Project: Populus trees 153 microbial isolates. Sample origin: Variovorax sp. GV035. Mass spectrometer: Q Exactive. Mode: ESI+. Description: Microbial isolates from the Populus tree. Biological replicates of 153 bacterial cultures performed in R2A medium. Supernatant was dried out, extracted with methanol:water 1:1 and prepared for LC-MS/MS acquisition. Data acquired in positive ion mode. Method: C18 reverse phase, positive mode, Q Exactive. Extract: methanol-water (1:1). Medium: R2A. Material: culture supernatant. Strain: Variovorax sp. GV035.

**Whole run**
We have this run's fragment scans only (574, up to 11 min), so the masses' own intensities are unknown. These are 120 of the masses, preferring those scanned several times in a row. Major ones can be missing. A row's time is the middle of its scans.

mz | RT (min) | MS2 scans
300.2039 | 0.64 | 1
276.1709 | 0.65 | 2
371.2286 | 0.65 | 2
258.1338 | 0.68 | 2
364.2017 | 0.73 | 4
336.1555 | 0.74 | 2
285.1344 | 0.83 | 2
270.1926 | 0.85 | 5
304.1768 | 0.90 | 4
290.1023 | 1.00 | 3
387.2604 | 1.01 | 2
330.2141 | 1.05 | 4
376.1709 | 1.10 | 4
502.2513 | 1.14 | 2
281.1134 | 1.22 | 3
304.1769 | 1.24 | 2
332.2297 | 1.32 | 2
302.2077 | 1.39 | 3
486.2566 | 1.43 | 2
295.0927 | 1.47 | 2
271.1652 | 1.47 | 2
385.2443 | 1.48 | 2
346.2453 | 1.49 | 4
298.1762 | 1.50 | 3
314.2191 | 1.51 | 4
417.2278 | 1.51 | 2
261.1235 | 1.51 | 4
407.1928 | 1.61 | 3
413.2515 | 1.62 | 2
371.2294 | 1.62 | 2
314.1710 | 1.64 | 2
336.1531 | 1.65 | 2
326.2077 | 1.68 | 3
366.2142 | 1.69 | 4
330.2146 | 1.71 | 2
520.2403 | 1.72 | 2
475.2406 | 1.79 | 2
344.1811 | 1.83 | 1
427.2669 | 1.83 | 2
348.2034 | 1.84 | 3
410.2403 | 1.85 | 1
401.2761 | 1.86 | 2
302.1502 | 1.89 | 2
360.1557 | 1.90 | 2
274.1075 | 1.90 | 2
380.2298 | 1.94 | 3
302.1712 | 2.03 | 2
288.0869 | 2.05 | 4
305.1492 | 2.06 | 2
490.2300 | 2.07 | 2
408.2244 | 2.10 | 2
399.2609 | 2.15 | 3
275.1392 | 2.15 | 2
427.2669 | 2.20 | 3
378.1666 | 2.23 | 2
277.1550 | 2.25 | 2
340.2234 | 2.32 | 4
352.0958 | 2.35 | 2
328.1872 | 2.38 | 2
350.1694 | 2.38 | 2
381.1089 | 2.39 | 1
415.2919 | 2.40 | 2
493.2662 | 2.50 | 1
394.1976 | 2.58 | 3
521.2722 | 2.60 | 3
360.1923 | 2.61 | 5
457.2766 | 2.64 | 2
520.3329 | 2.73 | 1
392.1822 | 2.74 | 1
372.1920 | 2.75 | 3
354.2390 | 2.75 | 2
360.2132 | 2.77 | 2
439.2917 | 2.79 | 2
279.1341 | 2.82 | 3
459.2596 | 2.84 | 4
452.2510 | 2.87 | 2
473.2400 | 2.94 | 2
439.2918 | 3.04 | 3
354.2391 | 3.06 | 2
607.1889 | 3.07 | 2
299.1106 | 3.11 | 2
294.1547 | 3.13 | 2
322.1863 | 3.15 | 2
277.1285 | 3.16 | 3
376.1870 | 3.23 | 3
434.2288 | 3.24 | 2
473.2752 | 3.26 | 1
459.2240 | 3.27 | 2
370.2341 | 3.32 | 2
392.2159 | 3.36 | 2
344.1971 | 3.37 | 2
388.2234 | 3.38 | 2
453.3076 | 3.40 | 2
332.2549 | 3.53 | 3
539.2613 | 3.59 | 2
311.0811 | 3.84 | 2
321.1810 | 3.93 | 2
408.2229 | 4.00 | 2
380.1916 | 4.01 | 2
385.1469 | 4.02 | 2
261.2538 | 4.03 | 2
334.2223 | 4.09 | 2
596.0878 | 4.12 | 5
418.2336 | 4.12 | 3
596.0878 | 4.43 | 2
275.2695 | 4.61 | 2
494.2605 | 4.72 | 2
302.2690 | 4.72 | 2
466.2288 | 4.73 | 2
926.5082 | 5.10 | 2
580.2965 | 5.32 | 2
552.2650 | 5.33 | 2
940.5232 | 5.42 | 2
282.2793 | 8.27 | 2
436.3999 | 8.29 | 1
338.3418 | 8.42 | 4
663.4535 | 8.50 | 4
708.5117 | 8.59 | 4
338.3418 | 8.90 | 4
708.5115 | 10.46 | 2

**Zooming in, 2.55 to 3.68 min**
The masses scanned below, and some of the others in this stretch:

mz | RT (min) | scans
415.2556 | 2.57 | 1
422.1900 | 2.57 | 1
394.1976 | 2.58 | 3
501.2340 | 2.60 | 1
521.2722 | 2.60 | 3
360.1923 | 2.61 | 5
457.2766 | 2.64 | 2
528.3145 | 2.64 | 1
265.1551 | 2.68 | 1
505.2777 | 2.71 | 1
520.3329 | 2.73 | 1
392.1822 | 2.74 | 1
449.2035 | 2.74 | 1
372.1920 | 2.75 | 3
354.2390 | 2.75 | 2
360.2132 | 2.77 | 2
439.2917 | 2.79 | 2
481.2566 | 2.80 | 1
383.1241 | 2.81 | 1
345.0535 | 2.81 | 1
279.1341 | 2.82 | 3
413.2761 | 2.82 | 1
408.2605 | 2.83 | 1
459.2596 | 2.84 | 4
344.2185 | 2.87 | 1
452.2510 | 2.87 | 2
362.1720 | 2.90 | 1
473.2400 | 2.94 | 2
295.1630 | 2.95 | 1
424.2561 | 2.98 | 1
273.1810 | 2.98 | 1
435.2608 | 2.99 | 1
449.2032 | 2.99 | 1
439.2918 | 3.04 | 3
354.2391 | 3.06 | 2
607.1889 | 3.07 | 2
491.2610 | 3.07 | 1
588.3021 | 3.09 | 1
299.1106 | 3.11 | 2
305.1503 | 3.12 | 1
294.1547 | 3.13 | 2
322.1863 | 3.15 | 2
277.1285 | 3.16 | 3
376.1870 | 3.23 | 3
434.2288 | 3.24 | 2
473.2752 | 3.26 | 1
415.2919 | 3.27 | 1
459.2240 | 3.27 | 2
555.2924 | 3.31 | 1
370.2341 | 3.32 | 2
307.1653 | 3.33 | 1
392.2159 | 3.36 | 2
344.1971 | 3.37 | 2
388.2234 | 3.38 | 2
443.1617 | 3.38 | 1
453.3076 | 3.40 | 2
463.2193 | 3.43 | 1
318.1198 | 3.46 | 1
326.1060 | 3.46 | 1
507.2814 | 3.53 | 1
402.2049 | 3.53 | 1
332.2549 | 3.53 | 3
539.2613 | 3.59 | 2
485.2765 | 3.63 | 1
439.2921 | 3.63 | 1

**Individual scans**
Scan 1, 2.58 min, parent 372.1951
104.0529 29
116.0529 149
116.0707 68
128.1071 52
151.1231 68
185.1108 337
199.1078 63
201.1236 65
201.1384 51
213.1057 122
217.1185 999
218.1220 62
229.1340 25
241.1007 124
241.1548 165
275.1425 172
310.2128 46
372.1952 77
Ion C17H30N3O4S+, likely [M+H]+ of C17H29N3O4S; structure open. (p = 0.82).
Assigned peaks: 372.1952: C17H30N3O4S+ precursor | 310.2128: C16H28N3O3+ (loss of CH2OS) | 275.1425: C12H23N2O3S+ (loss of C5H7NO) | 241.1548: C12H21N2O3+ (loss of C5H9NOS) | 241.1007: C11H17N2O2S+ (loss of C6H13NO2) | 217.1185: C9H17N2O4+ (loss of C8H13NS) | 213.1057: C10H17N2OS+ (loss of C7H13NO3) | 201.1384: C13H17N2+ | 201.1236: C9H17N2O3+ (loss of C8H13NOS) | 199.1078: C9H15N2O3+ (loss of C8H15NOS) | 185.1108: C9H17N2S+ (loss of C8H13NO4) | 151.1231: C9H15N2+ | 128.1071: C7H14NO+ | 116.0707: C5H10NO2+ | 116.0529: C5H10NS+

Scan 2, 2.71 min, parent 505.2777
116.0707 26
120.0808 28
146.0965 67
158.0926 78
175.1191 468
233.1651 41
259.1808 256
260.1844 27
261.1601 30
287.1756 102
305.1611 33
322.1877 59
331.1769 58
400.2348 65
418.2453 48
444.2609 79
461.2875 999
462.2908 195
Ion C24H37N6O6+, likely [M+H]+ of C24H36N6O6; structure open. (p = 0.88).
Assigned peaks: 461.2875: C23H37N6O4+ (loss of CO2) | 444.2609: C23H34N5O4+ (loss of CH3NO2) | 418.2453: C21H32N5O4+ (loss of C3H5NO2) | 400.2348: C21H30N5O3+ (loss of C3H7NO3) | 331.1769: C17H23N4O3+ (loss of C7H14N2O3) | 322.1877: C15H24N5O3+ (loss of C9H13NO3) | 287.1756: C17H23N2O2+ | 259.1808: C16H23N2O+ | 233.1651: C14H21N2O+ | 175.1191: C6H15N4O2+ | 158.0926: C6H12N3O2+ | 146.0965: C10H12N+

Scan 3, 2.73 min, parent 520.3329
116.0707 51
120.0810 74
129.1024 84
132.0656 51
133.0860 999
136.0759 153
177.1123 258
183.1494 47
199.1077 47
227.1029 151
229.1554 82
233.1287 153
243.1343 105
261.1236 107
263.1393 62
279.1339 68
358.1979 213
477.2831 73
Likely undecaethylene glycol, OCCOCCOCCOCCOCCOCCOCCOCCOCCOCCOCCO or a close isomer (C22H46O12, [M+NH4]+). (p = 0.76). Class: Organooxygen compounds.
Assigned peaks: 177.1123: C8H17O4+ | 133.0860: C6H13O3+
Ranked candidates for C22H46O12 [M+NH4]+: undecaethylene glycol, OCCOCCOCCOCCOCCOCCOCCOCCOCCOCCOCCO, p=38% | not listed, p=62%

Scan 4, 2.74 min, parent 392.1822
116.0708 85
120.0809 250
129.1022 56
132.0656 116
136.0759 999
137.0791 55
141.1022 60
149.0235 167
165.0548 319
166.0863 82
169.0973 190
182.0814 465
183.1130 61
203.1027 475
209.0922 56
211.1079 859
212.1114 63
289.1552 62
Ion C19H26N3O6+, likely [M+H]+ of C19H25N3O6; structure open. (p = 0.76).
Assigned peaks: 289.1552: C16H21N2O3+ (loss of C3H5NO3) | 211.1079: C10H15N2O3+ (loss of C9H11NO3) | 209.0922: C10H13N2O3+ (loss of C9H13NO3) | 203.1027: C8H15N2O4+ (loss of C11H11NO2) | 183.1130: C9H15N2O2+ | 182.0814: C9H12NO3+ | 169.0973: C8H13N2O2+ | 166.0863: C9H12NO2+ | 165.0548: C9H9O3+ | 149.0235: C8H5O3+ | 141.1022: C7H13N2O+ | 136.0759: C8H10NO+ | 132.0656: C5H10NO3+ | 116.0708: C5H10NO2+

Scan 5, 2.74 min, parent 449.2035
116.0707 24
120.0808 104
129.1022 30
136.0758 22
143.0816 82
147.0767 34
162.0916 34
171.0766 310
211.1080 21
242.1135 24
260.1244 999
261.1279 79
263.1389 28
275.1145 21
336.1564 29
Best ion formula, uncertain: C21H29N4O7+. (p = 0.85).
Assigned peaks: 260.1244: C10H18N3O5+ (loss of C11H11NO2) | 171.0766: C7H11N2O3+ | 143.0816: C6H11N2O2+

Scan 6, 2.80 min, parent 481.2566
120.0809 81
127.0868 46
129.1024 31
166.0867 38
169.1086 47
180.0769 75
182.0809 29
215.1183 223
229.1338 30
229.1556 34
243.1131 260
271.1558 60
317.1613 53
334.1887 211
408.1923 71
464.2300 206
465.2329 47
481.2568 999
Best ion formula, uncertain: C25H33N6O4+. (p = 0.76).
Assigned peaks: 481.2568: C25H33N6O4+ precursor | 464.2300: C25H30N5O4+ (loss of NH3) | 408.1923: C23H26N3O4+ (loss of C2H7N3) | 317.1613: C16H21N4O3+ (loss of C9H12N2O) | 271.1558: C15H19N4O+ | 243.1131: C14H15N2O2+ | 229.1556: C11H21N2O3+ | 229.1338: C14H17N2O+ | 215.1183: C13H15N2O+ | 182.0809: C9H12NO3+ | 180.0769: C8H10N3O2+ | 169.1086: C7H13N4O+ | 166.0867: C9H12NO2+ | 127.0868: C6H11N2O+

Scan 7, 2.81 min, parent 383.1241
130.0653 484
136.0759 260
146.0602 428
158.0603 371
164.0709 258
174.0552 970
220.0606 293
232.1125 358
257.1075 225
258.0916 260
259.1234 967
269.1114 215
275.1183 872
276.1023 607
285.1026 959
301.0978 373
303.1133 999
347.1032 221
Precursor loses 2 H2O to 347.1032. Ranked ion formulas (unconfirmed): C20H19N2O6+ 0.74. The first would be C20H18N2O6 as [M+H]+. If C20H19N2O6+: peaks explained: 347.1032 C20H15N2O4+, 303.1133 C19H15N2O2+, 301.0978 C19H13N2O2+, 285.1026 C19H13N2O+, 276.1023 C18H14NO2+, 275.1183 C18H15N2O+, 259.1234 C18H15N2+, 258.0916 C18H12NO+, 257.1075 C18H13N2+, 232.1125 C17H14N+, 220.0606 C11H10NO4+, 174.0552 C10H8NO2+, 164.0709 C9H10NO2+, 158.0603 C10H8NO+, 146.0602 C9H8NO+, 136.0759 C8H10NO+, 130.0653 C9H8N+. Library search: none.

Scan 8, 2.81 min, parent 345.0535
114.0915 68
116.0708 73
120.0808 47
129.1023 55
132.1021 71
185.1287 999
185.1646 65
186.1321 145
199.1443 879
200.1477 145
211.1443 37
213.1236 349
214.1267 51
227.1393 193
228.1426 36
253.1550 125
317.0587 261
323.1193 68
Precursor loses CO to 317.0587. Low-mass fragments fit 132.1021 C6H14NO2+, 116.0708 C5H10NO2+, 114.0915 C6H12NO+. No formula scored well. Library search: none.

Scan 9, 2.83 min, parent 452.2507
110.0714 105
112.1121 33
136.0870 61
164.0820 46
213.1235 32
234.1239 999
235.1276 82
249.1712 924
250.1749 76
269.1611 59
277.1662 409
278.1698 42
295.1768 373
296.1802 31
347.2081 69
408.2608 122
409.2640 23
Best ion formula, uncertain: C21H34N5O6+. (p = 0.60).
Assigned peaks: 408.2608: C20H34N5O4+ (loss of CO2) | 347.2081: C18H27N4O3+ (loss of C3H7NO3) | 295.1768: C14H23N4O3+ (loss of C7H11NO3) | 277.1662: C14H21N4O2+ (loss of C7H13NO4) | 269.1611: C12H21N4O3+ (loss of C9H13NO3) | 249.1712: C13H21N4O+ | 234.1239: C12H16N3O2+ | 164.0820: C8H10N3O+ | 136.0870: C7H10N3+ | 110.0714: C5H8N3+

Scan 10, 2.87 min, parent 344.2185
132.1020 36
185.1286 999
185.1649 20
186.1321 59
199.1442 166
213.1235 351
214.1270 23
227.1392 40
Best ion formula, uncertain: C16H30N3O5+. This ion alone may not settle the call. (p = 0.75).
Assigned peaks: 227.1392: C11H19N2O3+ (loss of C5H11NO2) | 213.1235: C10H17N2O3+ (loss of C6H13NO2) | 199.1442: C10H19N2O2+ (loss of C6H11NO3) | 185.1286: C9H17N2O2+ (loss of C7H13NO3)

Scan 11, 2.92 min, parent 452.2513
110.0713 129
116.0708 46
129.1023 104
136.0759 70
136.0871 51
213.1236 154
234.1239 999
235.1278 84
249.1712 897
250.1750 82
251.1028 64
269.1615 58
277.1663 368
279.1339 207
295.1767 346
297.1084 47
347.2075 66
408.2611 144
Best ion formula, uncertain: C21H34N5O6+. (p = 0.60).
Assigned peaks: 408.2611: C20H34N5O4+ (loss of CO2) | 347.2075: C18H27N4O3+ (loss of C3H7NO3) | 297.1084: C13H17N2O6+ (loss of C8H17N3) | 295.1767: C14H23N4O3+ (loss of C7H11NO3) | 279.1339: C14H19N2O4+ (loss of C7H15N3O2) | 277.1663: C14H21N4O2+ (loss of C7H13NO4) | 269.1615: C12H21N4O3+ (loss of C9H13NO3) | 251.1028: C12H15N2O4+ | 249.1712: C13H21N4O+ | 234.1239: C12H16N3O2+ | 213.1236: C10H17N2O3+ | 136.0871: C7H10N3+ | 136.0759: C8H10NO+ | 116.0708: C5H10NO2+ | 110.0713: C5H8N3+

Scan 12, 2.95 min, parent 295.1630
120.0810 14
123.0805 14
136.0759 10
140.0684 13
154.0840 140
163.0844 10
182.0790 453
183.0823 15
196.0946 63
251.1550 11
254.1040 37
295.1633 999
Ion C13H24N2NaO4+, likely [M+Na]+ of C13H24N2O4; structure open. (p = 0.95).
Assigned peaks: 295.1633: C13H24N2NaO4+ precursor | 196.0946: C8H15NNaO3+ (loss of C5H9NO) | 182.0790: C7H13NNaO3+ (loss of C6H11NO) | 154.0840: C6H13NNaO2+ (loss of C7H11NO2)

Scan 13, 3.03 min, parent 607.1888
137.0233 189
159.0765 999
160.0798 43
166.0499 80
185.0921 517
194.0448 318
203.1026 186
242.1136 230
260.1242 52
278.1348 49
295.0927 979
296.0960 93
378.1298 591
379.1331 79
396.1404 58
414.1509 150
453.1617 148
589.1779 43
Ion C26H31N4O13+, likely [M+H]+ of C26H30N4O13; structure open. (p = 0.97). Class: Peptidomimetics.
Assigned peaks: 589.1779: C26H29N4O12+ (loss of H2O) | 414.1509: C17H24N3O9+ (loss of C9H7NO4) | 396.1404: C17H22N3O8+ | 378.1298: C17H20N3O7+ | 295.0927: C13H15N2O6+ | 278.1348: C10H20N3O6+ | 260.1242: C10H18N3O5+ | 242.1136: C10H16N3O4+ | 203.1026: C8H15N2O4+ | 194.0448: C9H8NO4+ | 185.0921: C8H13N2O3+ | 166.0499: C8H8NO3+ | 159.0765: C6H11N2O3+ | 137.0233: C7H5O3+
Ranked candidates for C26H30N4O13 [M+H]+: Bacillibactin C, CC(O)C(NC(=O)CNC(=O)c1cccc(O)c1O)C(=O)OC(C)C(NC(=O)CNC(=O)c1cccc(O)c1O)C(=O)O, p=44% | not listed, p=56%

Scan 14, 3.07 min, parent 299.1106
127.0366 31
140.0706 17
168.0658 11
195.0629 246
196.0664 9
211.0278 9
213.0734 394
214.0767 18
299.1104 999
Likely 3R-[3R-(3R-Hydroxybutyryloxy)-butyryloxy)buteric acid, CC(O)CC(=O)OC(C)CC(=O)OC(C)CC(=O)O (C12H20O7, [M+Na]+). (p = 0.71).
Assigned peaks: 299.1104: C12H20NaO7+ precursor | 213.0734: C8H14NaO5+ (loss of C4H6O2) | 195.0629: C8H12NaO4+ (loss of C4H8O3) | 127.0366: C4H8NaO3+ (loss of C8H12O4)
Ranked candidates for C12H20O7 [M+Na]+: 3R-[3R-(3R-Hydroxybutyryloxy)-butyryloxy)buteric acid, CC(O)CC(=O)OC(C)CC(=O)OC(C)CC(=O)O, p=71% | not listed, p=29%

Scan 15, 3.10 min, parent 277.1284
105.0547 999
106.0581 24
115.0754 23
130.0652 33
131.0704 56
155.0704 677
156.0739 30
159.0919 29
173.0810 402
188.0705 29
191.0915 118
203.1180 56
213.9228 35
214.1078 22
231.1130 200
Appears at about the same time as scan 14, and together they fit one molecule, C12H20O7, as [M+Na]+ there and [M+H]+ here. So this ion is probably C12H21O7+.
Assigned peaks: 191.0915: C8H15O5+ (loss of C4H6O2) | 173.0810: C8H13O4+ (loss of C4H8O3) | 155.0704: C8H11O3+ (loss of C4H10O4) | 131.0704: C6H11O3+ (loss of C6H10O4) | 105.0547: C4H9O3+ (loss of C8H12O4)
Ranked candidates for C12H20O7 [M+H]+: 3R-[3R-(3R-Hydroxybutyryloxy)-butyryloxy)buteric acid, CC(O)CC(=O)OC(C)CC(=O)OC(C)CC(=O)O, p=46% | not listed, p=54%

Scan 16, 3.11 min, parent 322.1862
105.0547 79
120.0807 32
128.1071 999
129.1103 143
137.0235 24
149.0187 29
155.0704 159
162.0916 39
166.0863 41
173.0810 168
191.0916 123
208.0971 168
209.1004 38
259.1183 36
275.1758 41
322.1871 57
Ranked ion formulas (unconfirmed): C14H28NO7+ 0.89. If C14H28NO7+: assigned product ions: 208.0971 C11H14NO3+, 191.0916 C8H15O5+, 173.0810 C8H13O4+, 166.0863 C9H12NO2+, 155.0704 C8H11O3+, 128.1071 C7H14NO+, 105.0547 C4H9O3+. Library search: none.

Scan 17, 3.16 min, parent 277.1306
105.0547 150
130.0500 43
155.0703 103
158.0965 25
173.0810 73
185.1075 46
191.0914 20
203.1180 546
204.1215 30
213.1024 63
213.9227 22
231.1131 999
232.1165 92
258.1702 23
Appears at about the same time as scan 14, and together they fit one molecule, C12H20O7, as [M+Na]+ there and [M+H]+ here. Without that clue: Low-mass fragments fit 155.0703 C8H11O3+, 105.0547 C4H9O3+. No formula scored well. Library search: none.

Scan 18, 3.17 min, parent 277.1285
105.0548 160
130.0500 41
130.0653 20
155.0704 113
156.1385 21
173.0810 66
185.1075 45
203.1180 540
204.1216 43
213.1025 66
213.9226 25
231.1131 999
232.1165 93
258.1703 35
Comes out with scan 14, and together they fit one molecule, C12H20O7, as [M+Na]+ there and [M+H]+ here. So this ion is probably C12H21O7+.

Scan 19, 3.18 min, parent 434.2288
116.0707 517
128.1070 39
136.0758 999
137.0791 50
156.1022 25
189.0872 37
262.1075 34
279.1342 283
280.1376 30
Ion C22H32N3O6+, likely [M+H]+ of C22H31N3O6; structure open. (p = 0.98). Class: Carboxylic acids and derivatives.
Assigned peaks: 279.1342: C14H19N2O4+ (loss of C8H13NO2) | 136.0758: C8H10NO+ | 116.0707: C5H10NO2+

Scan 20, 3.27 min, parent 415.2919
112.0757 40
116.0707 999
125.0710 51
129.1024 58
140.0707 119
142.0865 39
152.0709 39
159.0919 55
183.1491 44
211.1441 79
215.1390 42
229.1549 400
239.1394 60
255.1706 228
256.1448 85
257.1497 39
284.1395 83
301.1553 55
Ion C20H39N4O5+, likely [M+H]+ of C20H38N4O5; structure open. This scan alone may not settle the call. (p = 0.79).
Assigned peaks: 255.1706: C13H23N2O3+ (loss of C7H16N2O2) | 239.1394: C12H19N2O3+ (loss of C8H20N2O2) | 229.1549: C11H21N2O3+ (loss of C9H18N2O2) | 215.1390: C10H19N2O3+ | 211.1441: C11H19N2O2+ | 183.1491: C10H19N2O+ | 159.0919: C10H11N2+ | 140.0707: C7H10NO2+ | 125.0710: C6H9N2O+ | 116.0707: C5H10NO2+

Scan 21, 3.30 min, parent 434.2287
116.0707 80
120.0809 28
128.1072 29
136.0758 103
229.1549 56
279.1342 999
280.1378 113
Ion C22H32N3O6+, likely [M+H]+ of C22H31N3O6; structure open. This scan alone may not settle the call. (p = 0.75).
Assigned peaks: 279.1342: C14H19N2O4+ (loss of C8H13NO2) | 229.1549: C11H21N2O3+ | 136.0758: C8H10NO+ | 116.0707: C5H10NO2+

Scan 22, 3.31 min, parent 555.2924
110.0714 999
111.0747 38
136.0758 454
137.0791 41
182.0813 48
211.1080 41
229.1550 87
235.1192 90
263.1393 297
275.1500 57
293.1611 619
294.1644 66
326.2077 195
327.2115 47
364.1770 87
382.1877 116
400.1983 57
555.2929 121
Ion C28H39N6O6+, likely [M+H]+ of C28H38N6O6; structure open. (p = 0.98). Class: Polypeptides.
Assigned peaks: 555.2929: C28H39N6O6+ precursor | 400.1983: C20H26N5O4+ (loss of C8H13NO2) | 382.1877: C20H24N5O3+ (loss of C8H15NO3) | 326.2077: C16H28N3O4+ | 293.1611: C14H21N4O3+ | 263.1393: C14H19N2O3+ | 235.1192: C11H15N4O2+ | 229.1550: C11H21N2O3+ | 211.1080: C10H15N2O3+ | 182.0813: C9H12NO3+ | 136.0758: C8H10NO+ | 110.0714: C5H8N3+

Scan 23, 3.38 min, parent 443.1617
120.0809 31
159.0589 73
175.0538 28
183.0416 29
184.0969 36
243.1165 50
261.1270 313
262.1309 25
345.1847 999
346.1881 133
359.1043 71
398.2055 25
Ion C16H32N2O8PS+, likely [M+H]+ of C16H31N2O8PS; structure open. (p = 0.92). Class: Carboxylic acids and derivatives.
Assigned peaks: 359.1043: C11H24N2O7PS+ (loss of C5H8O) | 345.1847: C16H29N2O4S+ (loss of H3PO4) | 261.1270: C11H21N2O3S+ (loss of C5H11O5P) | 243.1165: C11H19N2O2S+ | 159.0589: C6H11N2OS+
Ranked candidates for C16H31N2O8PS [M+H]+: CCCCC(=O)SCCNC(=O)CCNC(=O)C(O)C(C)(C)COP(=O)(O)O (in silico), p=13% | CC(C)CC(=O)SCCNC(=O)CCNC(=O)C(O)C(C)(C)COP(=O)(O)O (in silico), p=6% | not listed, p=81%

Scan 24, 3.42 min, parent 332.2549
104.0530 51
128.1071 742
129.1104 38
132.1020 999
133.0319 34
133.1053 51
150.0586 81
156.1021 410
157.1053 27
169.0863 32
Ion C16H34N3O4+, likely [M+NH4]+ of C16H30N2O4; structure open. (p = 0.77).
Assigned peaks: 156.1021: C8H14NO2+ (loss of C8H20N2O2) | 132.1020: C6H14NO2+ | 128.1071: C7H14NO+

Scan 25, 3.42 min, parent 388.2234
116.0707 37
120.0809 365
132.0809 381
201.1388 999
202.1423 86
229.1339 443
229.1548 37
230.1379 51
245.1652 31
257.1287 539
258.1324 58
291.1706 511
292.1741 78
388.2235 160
Ion C21H30N3O4+, likely [M+H]+ of C21H29N3O4; structure open. (p = 0.87). Class: Carboxylic acids and derivatives.
Assigned peaks: 388.2235: C21H30N3O4+ precursor | 291.1706: C16H23N2O3+ (loss of C5H7NO) | 257.1287: C15H17N2O2+ (loss of C6H13NO2) | 229.1339: C14H17N2O+ (loss of C7H13NO3) | 201.1388: C13H17N2+ (loss of C8H13NO4) | 132.0809: C9H10N+

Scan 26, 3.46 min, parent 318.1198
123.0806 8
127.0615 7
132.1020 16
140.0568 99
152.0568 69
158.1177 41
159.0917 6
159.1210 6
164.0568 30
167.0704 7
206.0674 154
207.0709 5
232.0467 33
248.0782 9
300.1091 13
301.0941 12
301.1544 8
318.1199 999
Ion C14H16N5O4+, likely [M+H]+ of C14H15N5O4; structure open. (p = 0.86).
Assigned peaks: 318.1199: C14H16N5O4+ precursor | 301.0941: C14H13N4O4+ (loss of NH3) | 300.1091: C14H14N5O3+ (loss of H2O) | 248.0782: C10H10N5O3+ (loss of C4H6O) | 232.0467: C9H6N5O3+ (loss of C5H10O) | 206.0674: C8H8N5O2+ (loss of C6H8O2) | 167.0704: C9H11O3+ (loss of C5H5N5O) | 164.0568: C6H6N5O+ (loss of C8H10O3) | 159.0917: C10H11N2+ (loss of C4H5N3O4) | 152.0568: C5H6N5O+ (loss of C9H10O3) | 127.0615: C4H7N4O+ (loss of C10H9NO3) | 123.0806: C8H11O+ (loss of C6H5N5O3)

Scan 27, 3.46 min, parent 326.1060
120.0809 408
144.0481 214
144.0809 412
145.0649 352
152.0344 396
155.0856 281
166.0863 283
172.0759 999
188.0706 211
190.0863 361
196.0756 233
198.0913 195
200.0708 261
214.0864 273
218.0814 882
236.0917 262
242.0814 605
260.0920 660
Ion C15H20NO5S+, likely [M+H]+ of C15H19NO5S; structure open. (p = 0.96).
Assigned peaks: 260.0920: C14H14NO4+ | 242.0814: C14H12NO3+ | 236.0917: C12H14NO4+ (loss of C3H6OS) | 218.0814: C12H12NO3+ (loss of C3H8O2S) | 214.0864: C13H12NO2+ | 200.0708: C12H10NO2+ | 198.0913: C13H12NO+ | 196.0756: C13H10NO+ | 190.0863: C11H12NO2+ (loss of C4H8O3S) | 188.0706: C11H10NO2+ (loss of C4H10O3S) | 172.0759: C11H10NO+ (loss of C4H10O4S) | 166.0863: C9H12NO2+ (loss of C6H8O3S) | 155.0856: C12H11+ (loss of C3H9NO5S) | 152.0344: C7H6NO3+ (loss of C8H14O2S) | 145.0649: C10H9O+ (loss of C5H11NO4S) | 144.0809: C10H10N+ (loss of C5H10O5S) | 144.0481: C6H10NOS+ (loss of C9H10O4)

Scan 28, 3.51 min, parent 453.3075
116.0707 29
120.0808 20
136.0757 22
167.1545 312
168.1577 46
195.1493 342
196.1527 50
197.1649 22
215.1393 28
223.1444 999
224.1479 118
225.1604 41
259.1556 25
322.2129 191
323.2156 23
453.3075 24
Ion C23H41N4O5+, likely [M+H]+ of C23H40N4O5; structure open. (p = 0.71).
Assigned peaks: 453.3075: C23H41N4O5+ precursor | 322.2129: C17H28N3O3+ (loss of C6H13NO2) | 225.1604: C12H21N2O2+ | 223.1444: C12H19N2O2+ | 195.1493: C11H19N2O+ | 167.1545: C10H19N2+

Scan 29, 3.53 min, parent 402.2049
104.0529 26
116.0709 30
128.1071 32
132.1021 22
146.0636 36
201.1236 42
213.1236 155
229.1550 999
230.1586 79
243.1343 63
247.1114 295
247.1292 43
Ranked ion formulas (unconfirmed): C18H32N3O5S+ 0.15. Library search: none.

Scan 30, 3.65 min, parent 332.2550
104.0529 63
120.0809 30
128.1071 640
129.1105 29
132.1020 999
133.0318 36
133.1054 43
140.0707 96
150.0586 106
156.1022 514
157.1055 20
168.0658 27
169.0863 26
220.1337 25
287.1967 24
Ion C16H34N3O4+, likely [M+NH4]+ of C16H30N2O4; structure open. (p = 0.77). Class: Carboxylic acids and derivatives.
Assigned peaks: 156.1022: C8H14NO2+ (loss of C8H20N2O2) | 140.0707: C7H10NO2+ | 132.1020: C6H14NO2+ | 128.1071: C7H14NO+

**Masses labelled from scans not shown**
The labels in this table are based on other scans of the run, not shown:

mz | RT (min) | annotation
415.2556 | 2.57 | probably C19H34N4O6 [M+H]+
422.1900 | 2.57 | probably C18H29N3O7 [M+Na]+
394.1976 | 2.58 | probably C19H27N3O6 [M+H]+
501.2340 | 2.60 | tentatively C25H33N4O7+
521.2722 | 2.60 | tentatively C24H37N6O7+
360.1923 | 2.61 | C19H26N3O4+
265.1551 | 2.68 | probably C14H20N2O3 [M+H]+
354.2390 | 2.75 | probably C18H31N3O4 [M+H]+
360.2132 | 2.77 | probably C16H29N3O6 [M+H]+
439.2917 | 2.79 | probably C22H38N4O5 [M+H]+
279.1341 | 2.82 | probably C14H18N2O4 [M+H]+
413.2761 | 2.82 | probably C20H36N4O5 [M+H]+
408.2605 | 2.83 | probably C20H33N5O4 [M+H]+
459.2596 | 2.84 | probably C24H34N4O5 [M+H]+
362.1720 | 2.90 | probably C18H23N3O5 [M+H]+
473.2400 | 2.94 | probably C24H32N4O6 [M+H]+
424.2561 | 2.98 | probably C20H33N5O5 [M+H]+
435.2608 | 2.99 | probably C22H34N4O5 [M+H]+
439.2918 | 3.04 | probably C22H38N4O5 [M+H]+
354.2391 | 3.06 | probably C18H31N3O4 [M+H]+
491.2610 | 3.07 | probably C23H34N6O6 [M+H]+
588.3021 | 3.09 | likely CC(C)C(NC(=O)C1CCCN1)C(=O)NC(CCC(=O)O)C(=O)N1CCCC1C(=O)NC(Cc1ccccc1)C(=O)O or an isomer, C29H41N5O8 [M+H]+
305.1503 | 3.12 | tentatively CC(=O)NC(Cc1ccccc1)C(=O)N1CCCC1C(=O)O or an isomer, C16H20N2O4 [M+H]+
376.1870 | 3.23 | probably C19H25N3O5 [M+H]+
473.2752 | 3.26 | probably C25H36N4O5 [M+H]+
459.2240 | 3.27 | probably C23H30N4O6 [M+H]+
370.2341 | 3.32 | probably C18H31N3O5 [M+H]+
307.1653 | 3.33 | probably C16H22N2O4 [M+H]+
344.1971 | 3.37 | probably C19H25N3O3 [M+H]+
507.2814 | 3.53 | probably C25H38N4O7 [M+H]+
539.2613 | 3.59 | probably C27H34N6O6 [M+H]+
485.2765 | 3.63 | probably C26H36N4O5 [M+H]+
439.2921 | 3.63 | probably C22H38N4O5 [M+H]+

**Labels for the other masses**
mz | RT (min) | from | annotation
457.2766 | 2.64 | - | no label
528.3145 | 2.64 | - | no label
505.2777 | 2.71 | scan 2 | probably C24H36N6O6 [M+H]+
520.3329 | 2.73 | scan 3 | likely undecaethylene glycol or an isomer, C22H46O12 [M+NH4]+, usually a lab contaminant
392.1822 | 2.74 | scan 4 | probably C19H25N3O6 [M+H]+
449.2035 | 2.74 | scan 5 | tentatively C21H29N4O7+
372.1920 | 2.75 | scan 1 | probably C17H29N3O4S [M+H]+
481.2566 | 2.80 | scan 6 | tentatively C25H33N6O4+
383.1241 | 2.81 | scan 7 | no label
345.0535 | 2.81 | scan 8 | no label
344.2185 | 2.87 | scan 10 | tentatively C16H30N3O5+
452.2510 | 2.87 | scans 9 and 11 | tentatively C21H34N5O6+
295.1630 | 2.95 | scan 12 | probably C13H24N2O4 [M+Na]+
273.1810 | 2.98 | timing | probably [M+H]+ of the molecule that gives 295.1630 (C13H24N2O4)
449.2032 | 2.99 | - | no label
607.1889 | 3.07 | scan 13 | probably C26H30N4O13 [M+H]+
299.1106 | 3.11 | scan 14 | likely 3R-[3R-(3R-Hydroxybutyryloxy)-butyryloxy)buteric acid, C12H20O7 [M+Na]+
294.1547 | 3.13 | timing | probably [M+NH4]+ of the molecule that gives 299.1106 (C12H20O7)
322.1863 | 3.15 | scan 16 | no label
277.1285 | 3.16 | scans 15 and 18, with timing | probably [M+H]+ of the molecule that gives 299.1106 (C12H20O7)
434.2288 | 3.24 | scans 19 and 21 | probably C22H31N3O6 [M+H]+
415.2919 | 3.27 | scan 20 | probably C20H38N4O5 [M+H]+
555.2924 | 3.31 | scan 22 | probably C28H38N6O6 [M+H]+
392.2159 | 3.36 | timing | probably [M+Na]+ of the molecule that gives 370.2341 (C18H31N3O5)
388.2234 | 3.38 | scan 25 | probably C21H29N3O4 [M+H]+
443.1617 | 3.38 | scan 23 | probably C16H31N2O8PS [M+H]+
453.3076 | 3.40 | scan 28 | probably C23H40N4O5 [M+H]+
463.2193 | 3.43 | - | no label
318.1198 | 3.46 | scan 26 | probably C14H15N5O4 [M+H]+
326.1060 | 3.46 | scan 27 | probably C15H19NO5S [M+H]+
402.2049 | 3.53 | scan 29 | no label
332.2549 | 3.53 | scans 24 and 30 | probably C16H30N2O4 [M+NH4]+

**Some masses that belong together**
- At 2.95 min, 2 masses probably come from one molecule, C13H24N2O4: 295.1630 [M+Na]+ and 273.1810 [M+H]+.
- At 3.11 min, 3 masses probably come from one molecule, likely 3R-[3R-(3R-Hydroxybutyryloxy)-butyryloxy)buteric acid (C12H20O7): 299.1106 [M+Na]+, 277.1285 [M+H]+ and 294.1547 [M+NH4]+.
- At 3.32 min, 2 masses probably come from one molecule, C18H31N3O5: 370.2341 [M+H]+ and 392.2159 [M+Na]+.